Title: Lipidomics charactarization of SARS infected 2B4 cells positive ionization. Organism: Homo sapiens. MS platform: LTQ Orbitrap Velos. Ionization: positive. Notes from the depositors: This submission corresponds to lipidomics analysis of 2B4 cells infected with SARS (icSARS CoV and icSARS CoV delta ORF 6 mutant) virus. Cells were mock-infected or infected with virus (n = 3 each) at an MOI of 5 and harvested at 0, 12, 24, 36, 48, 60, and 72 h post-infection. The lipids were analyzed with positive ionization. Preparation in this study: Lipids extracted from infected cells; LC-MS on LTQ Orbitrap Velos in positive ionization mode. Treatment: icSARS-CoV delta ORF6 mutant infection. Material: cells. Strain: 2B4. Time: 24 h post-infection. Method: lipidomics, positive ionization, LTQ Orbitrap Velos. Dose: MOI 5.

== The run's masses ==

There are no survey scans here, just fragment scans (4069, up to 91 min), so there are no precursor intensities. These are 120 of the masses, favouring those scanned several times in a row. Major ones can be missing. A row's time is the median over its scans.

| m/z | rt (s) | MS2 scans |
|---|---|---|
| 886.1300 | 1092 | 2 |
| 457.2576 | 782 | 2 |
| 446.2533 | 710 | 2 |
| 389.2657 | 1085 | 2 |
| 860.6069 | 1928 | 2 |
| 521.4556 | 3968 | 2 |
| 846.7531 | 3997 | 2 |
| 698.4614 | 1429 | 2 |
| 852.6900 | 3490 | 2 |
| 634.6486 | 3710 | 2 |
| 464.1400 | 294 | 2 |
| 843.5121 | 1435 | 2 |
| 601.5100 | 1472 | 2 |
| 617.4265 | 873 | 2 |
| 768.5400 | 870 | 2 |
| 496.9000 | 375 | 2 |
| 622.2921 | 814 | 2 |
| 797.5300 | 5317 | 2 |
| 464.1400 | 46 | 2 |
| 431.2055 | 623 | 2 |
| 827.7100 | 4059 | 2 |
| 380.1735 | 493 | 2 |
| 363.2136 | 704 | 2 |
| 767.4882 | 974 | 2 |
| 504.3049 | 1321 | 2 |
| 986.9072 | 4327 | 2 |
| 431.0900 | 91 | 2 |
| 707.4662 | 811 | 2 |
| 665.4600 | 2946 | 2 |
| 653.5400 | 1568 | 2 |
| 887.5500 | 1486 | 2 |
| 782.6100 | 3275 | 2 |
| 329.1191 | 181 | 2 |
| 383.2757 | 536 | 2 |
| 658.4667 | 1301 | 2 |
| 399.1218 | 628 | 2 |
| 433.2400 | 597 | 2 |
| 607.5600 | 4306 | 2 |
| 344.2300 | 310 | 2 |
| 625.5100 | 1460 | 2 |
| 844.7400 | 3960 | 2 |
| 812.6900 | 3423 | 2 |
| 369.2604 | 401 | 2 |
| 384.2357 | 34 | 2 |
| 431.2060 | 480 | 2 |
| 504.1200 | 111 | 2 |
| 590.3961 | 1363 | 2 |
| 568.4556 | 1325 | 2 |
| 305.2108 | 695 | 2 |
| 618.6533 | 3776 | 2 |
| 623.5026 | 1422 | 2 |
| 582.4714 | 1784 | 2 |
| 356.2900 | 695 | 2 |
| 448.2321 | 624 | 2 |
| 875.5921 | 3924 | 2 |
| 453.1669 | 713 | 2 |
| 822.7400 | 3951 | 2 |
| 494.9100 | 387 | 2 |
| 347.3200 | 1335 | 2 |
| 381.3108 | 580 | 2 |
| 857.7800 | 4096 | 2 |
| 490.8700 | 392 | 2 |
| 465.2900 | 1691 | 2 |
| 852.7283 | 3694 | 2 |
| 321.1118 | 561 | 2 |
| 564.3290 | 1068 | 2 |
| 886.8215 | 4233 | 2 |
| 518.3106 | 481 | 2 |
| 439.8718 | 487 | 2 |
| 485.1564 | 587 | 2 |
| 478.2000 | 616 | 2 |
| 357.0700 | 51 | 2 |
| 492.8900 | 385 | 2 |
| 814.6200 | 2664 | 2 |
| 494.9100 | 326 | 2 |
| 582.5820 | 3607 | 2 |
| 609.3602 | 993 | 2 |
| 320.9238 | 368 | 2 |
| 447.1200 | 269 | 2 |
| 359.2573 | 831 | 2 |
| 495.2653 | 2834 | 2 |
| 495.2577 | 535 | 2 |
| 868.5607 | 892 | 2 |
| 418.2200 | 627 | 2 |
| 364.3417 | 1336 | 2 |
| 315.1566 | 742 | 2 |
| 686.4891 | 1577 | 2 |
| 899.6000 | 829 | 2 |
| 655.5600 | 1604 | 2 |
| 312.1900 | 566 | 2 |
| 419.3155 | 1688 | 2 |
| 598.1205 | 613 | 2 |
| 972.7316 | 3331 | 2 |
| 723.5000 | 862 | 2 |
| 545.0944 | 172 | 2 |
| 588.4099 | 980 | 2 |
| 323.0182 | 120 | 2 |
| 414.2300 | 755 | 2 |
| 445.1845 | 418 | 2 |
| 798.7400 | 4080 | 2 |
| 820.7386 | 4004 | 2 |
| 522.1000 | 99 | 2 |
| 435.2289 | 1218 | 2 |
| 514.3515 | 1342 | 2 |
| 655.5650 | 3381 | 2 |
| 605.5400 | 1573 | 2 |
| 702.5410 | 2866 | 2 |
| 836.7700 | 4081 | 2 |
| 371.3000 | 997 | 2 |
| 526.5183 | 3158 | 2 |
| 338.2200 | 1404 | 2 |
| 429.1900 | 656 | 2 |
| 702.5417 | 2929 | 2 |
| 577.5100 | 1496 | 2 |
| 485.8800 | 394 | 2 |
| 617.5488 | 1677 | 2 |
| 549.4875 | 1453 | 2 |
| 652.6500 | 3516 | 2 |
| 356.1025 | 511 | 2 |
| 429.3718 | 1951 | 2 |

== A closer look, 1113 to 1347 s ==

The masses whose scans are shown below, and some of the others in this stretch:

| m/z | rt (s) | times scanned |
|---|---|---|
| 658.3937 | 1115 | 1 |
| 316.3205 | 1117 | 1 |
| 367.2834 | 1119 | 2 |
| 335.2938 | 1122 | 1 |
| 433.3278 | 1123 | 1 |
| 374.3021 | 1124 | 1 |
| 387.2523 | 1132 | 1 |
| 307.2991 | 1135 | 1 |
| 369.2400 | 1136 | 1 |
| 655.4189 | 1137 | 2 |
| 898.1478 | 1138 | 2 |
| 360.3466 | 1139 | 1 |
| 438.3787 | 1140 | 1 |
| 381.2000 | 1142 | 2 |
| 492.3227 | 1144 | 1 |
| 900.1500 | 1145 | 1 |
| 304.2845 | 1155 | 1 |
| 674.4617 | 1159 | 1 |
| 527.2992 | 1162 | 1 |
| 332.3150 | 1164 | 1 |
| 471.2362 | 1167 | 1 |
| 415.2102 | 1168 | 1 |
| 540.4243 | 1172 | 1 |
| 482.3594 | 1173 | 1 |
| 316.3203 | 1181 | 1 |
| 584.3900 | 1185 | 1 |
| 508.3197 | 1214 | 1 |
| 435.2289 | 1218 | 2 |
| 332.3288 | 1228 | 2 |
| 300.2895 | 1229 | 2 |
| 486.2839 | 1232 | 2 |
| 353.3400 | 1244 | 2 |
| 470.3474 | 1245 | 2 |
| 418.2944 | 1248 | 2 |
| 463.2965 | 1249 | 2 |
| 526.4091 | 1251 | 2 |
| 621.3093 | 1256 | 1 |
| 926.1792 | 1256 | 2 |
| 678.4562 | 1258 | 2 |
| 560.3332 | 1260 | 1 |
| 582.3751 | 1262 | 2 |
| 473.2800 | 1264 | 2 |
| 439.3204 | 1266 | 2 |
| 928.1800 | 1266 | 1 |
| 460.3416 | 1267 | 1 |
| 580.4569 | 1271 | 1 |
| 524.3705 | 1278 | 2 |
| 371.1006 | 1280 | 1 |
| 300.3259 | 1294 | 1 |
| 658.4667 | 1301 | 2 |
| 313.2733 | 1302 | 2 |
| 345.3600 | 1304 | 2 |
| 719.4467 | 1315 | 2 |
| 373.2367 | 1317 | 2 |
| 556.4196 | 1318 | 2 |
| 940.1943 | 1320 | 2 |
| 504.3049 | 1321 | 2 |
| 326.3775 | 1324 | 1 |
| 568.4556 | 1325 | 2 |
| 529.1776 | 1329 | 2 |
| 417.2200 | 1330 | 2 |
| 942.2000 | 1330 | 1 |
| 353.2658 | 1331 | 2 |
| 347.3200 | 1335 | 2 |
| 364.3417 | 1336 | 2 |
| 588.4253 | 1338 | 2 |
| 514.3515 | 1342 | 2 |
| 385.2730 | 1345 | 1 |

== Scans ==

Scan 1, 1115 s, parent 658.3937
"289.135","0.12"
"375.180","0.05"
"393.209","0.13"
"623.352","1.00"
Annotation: Ion formula C37H56NO9+; adduct and structure open. This scan alone may not settle the call.

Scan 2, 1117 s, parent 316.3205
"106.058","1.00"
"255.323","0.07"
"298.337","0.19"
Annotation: Tentative composition C19H42NO2+.

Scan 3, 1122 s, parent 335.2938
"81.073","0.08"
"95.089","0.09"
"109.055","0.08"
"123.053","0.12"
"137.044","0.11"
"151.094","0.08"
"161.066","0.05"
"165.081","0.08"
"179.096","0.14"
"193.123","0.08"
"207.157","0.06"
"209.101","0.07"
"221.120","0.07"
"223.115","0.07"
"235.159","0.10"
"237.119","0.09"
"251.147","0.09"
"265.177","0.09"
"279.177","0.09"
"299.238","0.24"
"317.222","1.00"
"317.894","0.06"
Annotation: Tentative composition C22H39O2+. This scan alone may not settle the call. Much of the strong signal is not assigned to this ion.

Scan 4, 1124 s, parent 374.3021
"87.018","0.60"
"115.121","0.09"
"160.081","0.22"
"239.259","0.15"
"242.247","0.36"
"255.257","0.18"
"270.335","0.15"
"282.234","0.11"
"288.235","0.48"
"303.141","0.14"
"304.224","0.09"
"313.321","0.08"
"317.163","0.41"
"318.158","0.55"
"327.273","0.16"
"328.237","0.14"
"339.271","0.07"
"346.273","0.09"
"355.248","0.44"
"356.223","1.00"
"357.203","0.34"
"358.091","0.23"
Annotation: Tentative composition C22H41NNaO2+. Another ion of the same compound would help confirm this.

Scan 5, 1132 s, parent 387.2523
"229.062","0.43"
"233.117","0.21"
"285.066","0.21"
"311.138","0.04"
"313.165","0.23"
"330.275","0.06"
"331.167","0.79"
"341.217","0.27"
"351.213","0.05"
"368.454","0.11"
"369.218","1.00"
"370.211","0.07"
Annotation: Tentative composition C24H35O4+. This scan alone may not settle the call. Much of the strong signal is not assigned to this ion.

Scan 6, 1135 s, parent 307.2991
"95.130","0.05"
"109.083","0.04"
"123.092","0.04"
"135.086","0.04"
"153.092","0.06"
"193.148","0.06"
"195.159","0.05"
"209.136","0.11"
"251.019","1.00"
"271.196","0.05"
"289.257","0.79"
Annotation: Ion formula C21H39O+; adduct and structure open. This scan alone may not settle the call. Much of the strong signal is not assigned to this ion.

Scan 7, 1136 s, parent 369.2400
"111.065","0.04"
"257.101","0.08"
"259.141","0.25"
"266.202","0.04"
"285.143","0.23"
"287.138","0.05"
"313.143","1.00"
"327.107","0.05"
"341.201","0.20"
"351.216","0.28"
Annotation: Tentative composition C24H33O3+. This scan alone may not settle the call. Much of the strong signal is not assigned to this ion.

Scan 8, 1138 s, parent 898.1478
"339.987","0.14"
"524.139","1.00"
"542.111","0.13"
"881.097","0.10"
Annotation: Tentative composition C26H43N7O20P3S+.
Ranked candidates for C26H42N7O20P3S [M+H]+:
  18% citramalyl-CoA, CC(O)(CC(=O)SCCNC(=O)CCNC(=O)C(O)C(C)(C)COP(=O)(O)OP(=O)(O)OCC1OC(n2cnc3c(N)ncnc32)C(O)C1OP(=O)(O)O)C(=O)O
  6% 2-hydroxyglutaryl-CoA, CC(C)(COP(=O)(O)OP(=O)(O)OCC1OC(n2cnc3c(N)ncnc32)C(O)C1OP(=O)(O)O)C(O)C(=O)NCCC(=O)NCCSC(=O)C(O)CCC(=O)O
  6% CC(C)(COP(=O)(O)OP(=O)(O)OCC1OC(n2cnc3c(N)ncnc32)C(O)C1OP(=O)(O)O)C(O)C(=O)NCCC(=O)NCCSC(=O)CC(O)CC(=O)O
  3% 2-hydroxy-3-methylbutanedioyl-CoA, CC(C(=O)SCCNC(=O)CCNC(=O)C(O)C(C)(C)COP(=O)(O)OP(=O)(O)OCC1OC(n2cnc3c(N)ncnc32)C(O)C1OP(=O)(O)O)C(O)C(=O)O
  67% not listed

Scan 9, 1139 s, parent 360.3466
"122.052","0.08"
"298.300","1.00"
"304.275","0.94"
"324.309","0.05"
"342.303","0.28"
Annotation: Tentative composition C21H46NO3+. This scan alone may not settle the call. Much of the strong signal is not assigned to this ion.

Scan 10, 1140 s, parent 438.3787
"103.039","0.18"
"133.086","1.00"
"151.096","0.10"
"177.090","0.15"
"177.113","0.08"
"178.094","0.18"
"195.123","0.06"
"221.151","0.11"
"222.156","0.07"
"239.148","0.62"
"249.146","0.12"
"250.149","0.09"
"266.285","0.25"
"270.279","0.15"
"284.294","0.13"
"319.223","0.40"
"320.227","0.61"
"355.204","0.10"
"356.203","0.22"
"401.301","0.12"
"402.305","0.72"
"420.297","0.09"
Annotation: Ion formula C23H52NO6+; adduct and structure open. This scan alone may not settle the call.

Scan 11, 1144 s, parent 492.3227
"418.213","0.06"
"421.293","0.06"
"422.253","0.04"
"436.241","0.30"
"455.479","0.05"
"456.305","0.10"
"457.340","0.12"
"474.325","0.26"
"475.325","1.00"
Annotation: Tentative composition C28H47NO4P+. Another ion of the same compound would help confirm this.

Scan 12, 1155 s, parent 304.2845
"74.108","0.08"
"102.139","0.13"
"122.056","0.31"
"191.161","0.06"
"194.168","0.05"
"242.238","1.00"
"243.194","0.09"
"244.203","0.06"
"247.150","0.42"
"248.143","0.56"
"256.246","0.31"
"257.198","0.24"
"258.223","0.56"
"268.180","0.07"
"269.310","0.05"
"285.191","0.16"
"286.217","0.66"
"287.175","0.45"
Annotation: Ion formula C17H38NO3+; adduct and structure open. This scan alone may not settle the call. Much of the strong signal is not assigned to this ion.

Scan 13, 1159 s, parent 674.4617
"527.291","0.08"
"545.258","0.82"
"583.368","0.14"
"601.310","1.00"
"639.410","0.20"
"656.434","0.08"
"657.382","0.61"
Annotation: Tentative composition C39H64NO8+. This scan alone may not settle the call. Much of the strong signal is not assigned to this ion.

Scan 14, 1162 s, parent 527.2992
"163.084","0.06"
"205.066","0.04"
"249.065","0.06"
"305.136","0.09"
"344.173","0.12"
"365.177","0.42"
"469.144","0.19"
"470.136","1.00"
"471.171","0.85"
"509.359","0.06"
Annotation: Tentative composition C31H43O7+. This scan alone may not settle the call. Much of the strong signal is not assigned to this ion.

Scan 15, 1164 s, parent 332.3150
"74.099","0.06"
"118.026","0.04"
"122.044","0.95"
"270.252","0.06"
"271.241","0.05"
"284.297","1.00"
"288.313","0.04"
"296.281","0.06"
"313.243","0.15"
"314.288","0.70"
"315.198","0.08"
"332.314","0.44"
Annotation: Tentative composition C19H42NO3+. This scan alone may not settle the call. Much of the strong signal is not assigned to this ion.

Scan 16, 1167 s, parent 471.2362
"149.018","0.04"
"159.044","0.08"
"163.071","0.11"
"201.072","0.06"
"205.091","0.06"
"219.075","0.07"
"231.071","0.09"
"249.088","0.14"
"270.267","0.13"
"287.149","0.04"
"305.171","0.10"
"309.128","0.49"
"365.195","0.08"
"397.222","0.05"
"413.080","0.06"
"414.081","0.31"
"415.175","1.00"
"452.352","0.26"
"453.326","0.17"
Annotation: Ion formula C27H35O7+; adduct and structure open. This scan alone may not settle the call. Much of the strong signal is not assigned to this ion.

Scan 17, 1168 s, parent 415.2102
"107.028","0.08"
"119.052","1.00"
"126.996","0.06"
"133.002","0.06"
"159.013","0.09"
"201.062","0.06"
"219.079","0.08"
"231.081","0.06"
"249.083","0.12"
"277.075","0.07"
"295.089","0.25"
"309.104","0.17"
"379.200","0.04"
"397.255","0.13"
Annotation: Ion formula C24H31O6+; adduct and structure open. This scan alone may not settle the call. Much of the strong signal is not assigned to this ion.

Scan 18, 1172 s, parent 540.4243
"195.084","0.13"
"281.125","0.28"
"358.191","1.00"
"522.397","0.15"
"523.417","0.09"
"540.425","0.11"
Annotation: Tentative composition C31H58NO6+. This scan alone may not settle the call. Much of the strong signal is not assigned to this ion.

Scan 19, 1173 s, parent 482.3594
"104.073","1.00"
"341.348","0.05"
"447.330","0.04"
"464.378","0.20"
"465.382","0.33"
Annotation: Ion formula C24H53NO6P+; adduct and structure open. This scan alone may not settle the call.

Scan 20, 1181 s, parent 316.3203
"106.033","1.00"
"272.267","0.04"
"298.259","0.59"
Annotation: Ion formula C19H42NO2+; adduct and structure open.

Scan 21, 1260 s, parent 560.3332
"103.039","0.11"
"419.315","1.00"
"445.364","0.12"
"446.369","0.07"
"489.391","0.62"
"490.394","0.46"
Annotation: Ion formula C28H51NO8P+; adduct and structure open.

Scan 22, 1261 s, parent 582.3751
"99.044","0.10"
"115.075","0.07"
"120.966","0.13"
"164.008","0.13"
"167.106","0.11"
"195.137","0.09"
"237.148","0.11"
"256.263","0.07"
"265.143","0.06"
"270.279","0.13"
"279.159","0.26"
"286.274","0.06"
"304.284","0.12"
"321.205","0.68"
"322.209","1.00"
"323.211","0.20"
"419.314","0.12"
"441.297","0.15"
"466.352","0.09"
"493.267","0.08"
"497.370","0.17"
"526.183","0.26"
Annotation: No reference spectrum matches. No formula scored well. By mass alone: 115.075 C6H11O2+, 99.044 C5H7O2+.

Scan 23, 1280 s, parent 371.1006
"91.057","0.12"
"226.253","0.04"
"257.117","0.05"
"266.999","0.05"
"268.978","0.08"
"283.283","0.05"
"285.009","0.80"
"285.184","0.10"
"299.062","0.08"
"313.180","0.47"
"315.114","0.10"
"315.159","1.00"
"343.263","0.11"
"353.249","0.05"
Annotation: Likely metal adduct ion.

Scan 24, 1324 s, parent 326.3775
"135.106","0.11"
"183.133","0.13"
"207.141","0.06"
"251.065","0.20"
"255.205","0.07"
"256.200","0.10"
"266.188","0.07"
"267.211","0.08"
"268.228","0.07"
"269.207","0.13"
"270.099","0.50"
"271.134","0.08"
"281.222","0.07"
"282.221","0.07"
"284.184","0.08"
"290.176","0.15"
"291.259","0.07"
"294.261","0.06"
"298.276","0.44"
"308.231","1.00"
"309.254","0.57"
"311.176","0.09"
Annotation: Tentative composition C22H48N+. Much of the strong signal is not assigned to this ion.

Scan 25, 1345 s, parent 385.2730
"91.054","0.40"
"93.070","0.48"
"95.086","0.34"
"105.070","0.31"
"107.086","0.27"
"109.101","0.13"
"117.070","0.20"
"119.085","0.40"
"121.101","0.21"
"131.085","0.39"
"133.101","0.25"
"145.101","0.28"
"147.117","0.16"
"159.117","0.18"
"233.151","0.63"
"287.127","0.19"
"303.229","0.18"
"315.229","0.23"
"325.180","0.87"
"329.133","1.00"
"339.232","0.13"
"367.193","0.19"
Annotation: Tentative composition C25H37O3+.
Fragment ions:
  91.054: C7H7+
  93.070: C7H9+
  95.086: C7H11+
  105.070: C8H9+
  107.086: C8H11+
  109.101: C8H13+
  117.070: C9H9+
  119.085: C9H11+
  121.101: C9H13+
  131.085: C10H11+
  133.101: C10H13+
  145.101: C11H13+
  147.117: C11H15+
  159.117: C12H15+
  339.232: C23H31O2+

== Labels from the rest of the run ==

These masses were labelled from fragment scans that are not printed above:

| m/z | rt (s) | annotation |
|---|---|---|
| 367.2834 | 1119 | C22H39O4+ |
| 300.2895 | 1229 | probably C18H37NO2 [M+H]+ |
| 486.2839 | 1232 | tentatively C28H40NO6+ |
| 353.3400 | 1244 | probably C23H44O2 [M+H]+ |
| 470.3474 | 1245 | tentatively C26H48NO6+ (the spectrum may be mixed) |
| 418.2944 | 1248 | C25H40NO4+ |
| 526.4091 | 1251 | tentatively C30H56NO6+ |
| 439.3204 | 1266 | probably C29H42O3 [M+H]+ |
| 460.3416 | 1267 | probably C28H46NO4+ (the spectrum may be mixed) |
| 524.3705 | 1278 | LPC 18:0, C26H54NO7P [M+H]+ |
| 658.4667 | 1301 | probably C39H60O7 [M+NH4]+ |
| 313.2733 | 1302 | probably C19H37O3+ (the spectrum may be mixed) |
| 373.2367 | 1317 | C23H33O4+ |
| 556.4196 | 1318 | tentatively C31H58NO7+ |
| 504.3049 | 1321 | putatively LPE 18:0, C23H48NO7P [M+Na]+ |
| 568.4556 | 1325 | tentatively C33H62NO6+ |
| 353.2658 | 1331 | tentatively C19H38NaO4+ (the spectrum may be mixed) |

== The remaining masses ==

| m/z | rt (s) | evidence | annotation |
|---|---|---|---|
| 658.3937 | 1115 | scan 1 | probably C37H56NO9+ |
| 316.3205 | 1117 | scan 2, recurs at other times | tentatively C19H42NO2+ (perhaps background, or a peak's tail) |
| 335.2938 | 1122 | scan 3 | tentatively C22H39O2+ (the spectrum may be mixed) |
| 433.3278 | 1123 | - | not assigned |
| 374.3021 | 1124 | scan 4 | tentatively C22H41NNaO2+ |
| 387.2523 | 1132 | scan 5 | tentatively C24H35O4+ (the spectrum may be mixed) |
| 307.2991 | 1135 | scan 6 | probably C21H39O+ (the spectrum may be mixed) |
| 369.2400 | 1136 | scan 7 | tentatively C24H33O3+ (the spectrum may be mixed) |
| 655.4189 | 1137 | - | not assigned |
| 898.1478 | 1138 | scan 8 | tentatively C26H43N7O20P3S+ |
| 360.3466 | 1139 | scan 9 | tentatively C21H46NO3+ (the spectrum may be mixed) |
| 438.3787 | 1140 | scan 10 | probably C23H52NO6+ |
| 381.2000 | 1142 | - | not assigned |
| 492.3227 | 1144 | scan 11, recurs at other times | tentatively C28H47NO4P+ (perhaps background, or a peak's tail) |
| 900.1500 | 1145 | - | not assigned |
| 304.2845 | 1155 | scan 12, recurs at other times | probably C17H38NO3+ (the spectrum may be mixed) (perhaps background, or a peak's tail) |
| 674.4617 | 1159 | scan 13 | tentatively C39H64NO8+ (the spectrum may be mixed) |
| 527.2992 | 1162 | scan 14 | tentatively C31H43O7+ (the spectrum may be mixed) |
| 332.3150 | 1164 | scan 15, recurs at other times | tentatively C19H42NO3+ (the spectrum may be mixed) (perhaps background, or a peak's tail) |
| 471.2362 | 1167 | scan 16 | probably C27H35O7+ (the spectrum may be mixed) |
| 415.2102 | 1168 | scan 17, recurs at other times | probably C24H31O6+ (the spectrum may be mixed) (perhaps background, or a peak's tail) |
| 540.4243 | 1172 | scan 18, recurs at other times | tentatively C31H58NO6+ (the spectrum may be mixed) (perhaps background, or a peak's tail) |
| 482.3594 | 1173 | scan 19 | probably C24H53NO6P+ |
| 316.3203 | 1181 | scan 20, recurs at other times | probably C19H42NO2+ (perhaps background, or a peak's tail) |
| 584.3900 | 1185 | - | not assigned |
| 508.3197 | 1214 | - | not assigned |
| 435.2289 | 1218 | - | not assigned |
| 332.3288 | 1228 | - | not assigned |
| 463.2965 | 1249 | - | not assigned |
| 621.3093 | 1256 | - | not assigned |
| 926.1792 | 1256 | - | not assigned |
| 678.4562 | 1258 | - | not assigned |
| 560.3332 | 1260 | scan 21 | probably C28H51NO8P+ |
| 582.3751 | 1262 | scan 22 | not assigned |
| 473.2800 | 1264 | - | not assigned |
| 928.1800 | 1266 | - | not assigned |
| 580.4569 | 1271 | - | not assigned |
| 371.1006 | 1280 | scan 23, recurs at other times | probably a metal adduct ion (perhaps background, or a peak's tail) |
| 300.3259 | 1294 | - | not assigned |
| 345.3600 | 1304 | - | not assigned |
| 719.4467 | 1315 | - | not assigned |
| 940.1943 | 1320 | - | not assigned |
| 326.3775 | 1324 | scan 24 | tentatively C22H48N+ (the spectrum may be mixed) |
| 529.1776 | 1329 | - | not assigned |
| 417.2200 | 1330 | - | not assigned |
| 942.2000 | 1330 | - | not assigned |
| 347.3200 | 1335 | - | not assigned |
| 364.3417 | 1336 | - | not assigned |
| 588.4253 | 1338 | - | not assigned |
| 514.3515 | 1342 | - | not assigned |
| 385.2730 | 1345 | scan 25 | tentatively C25H37O3+ |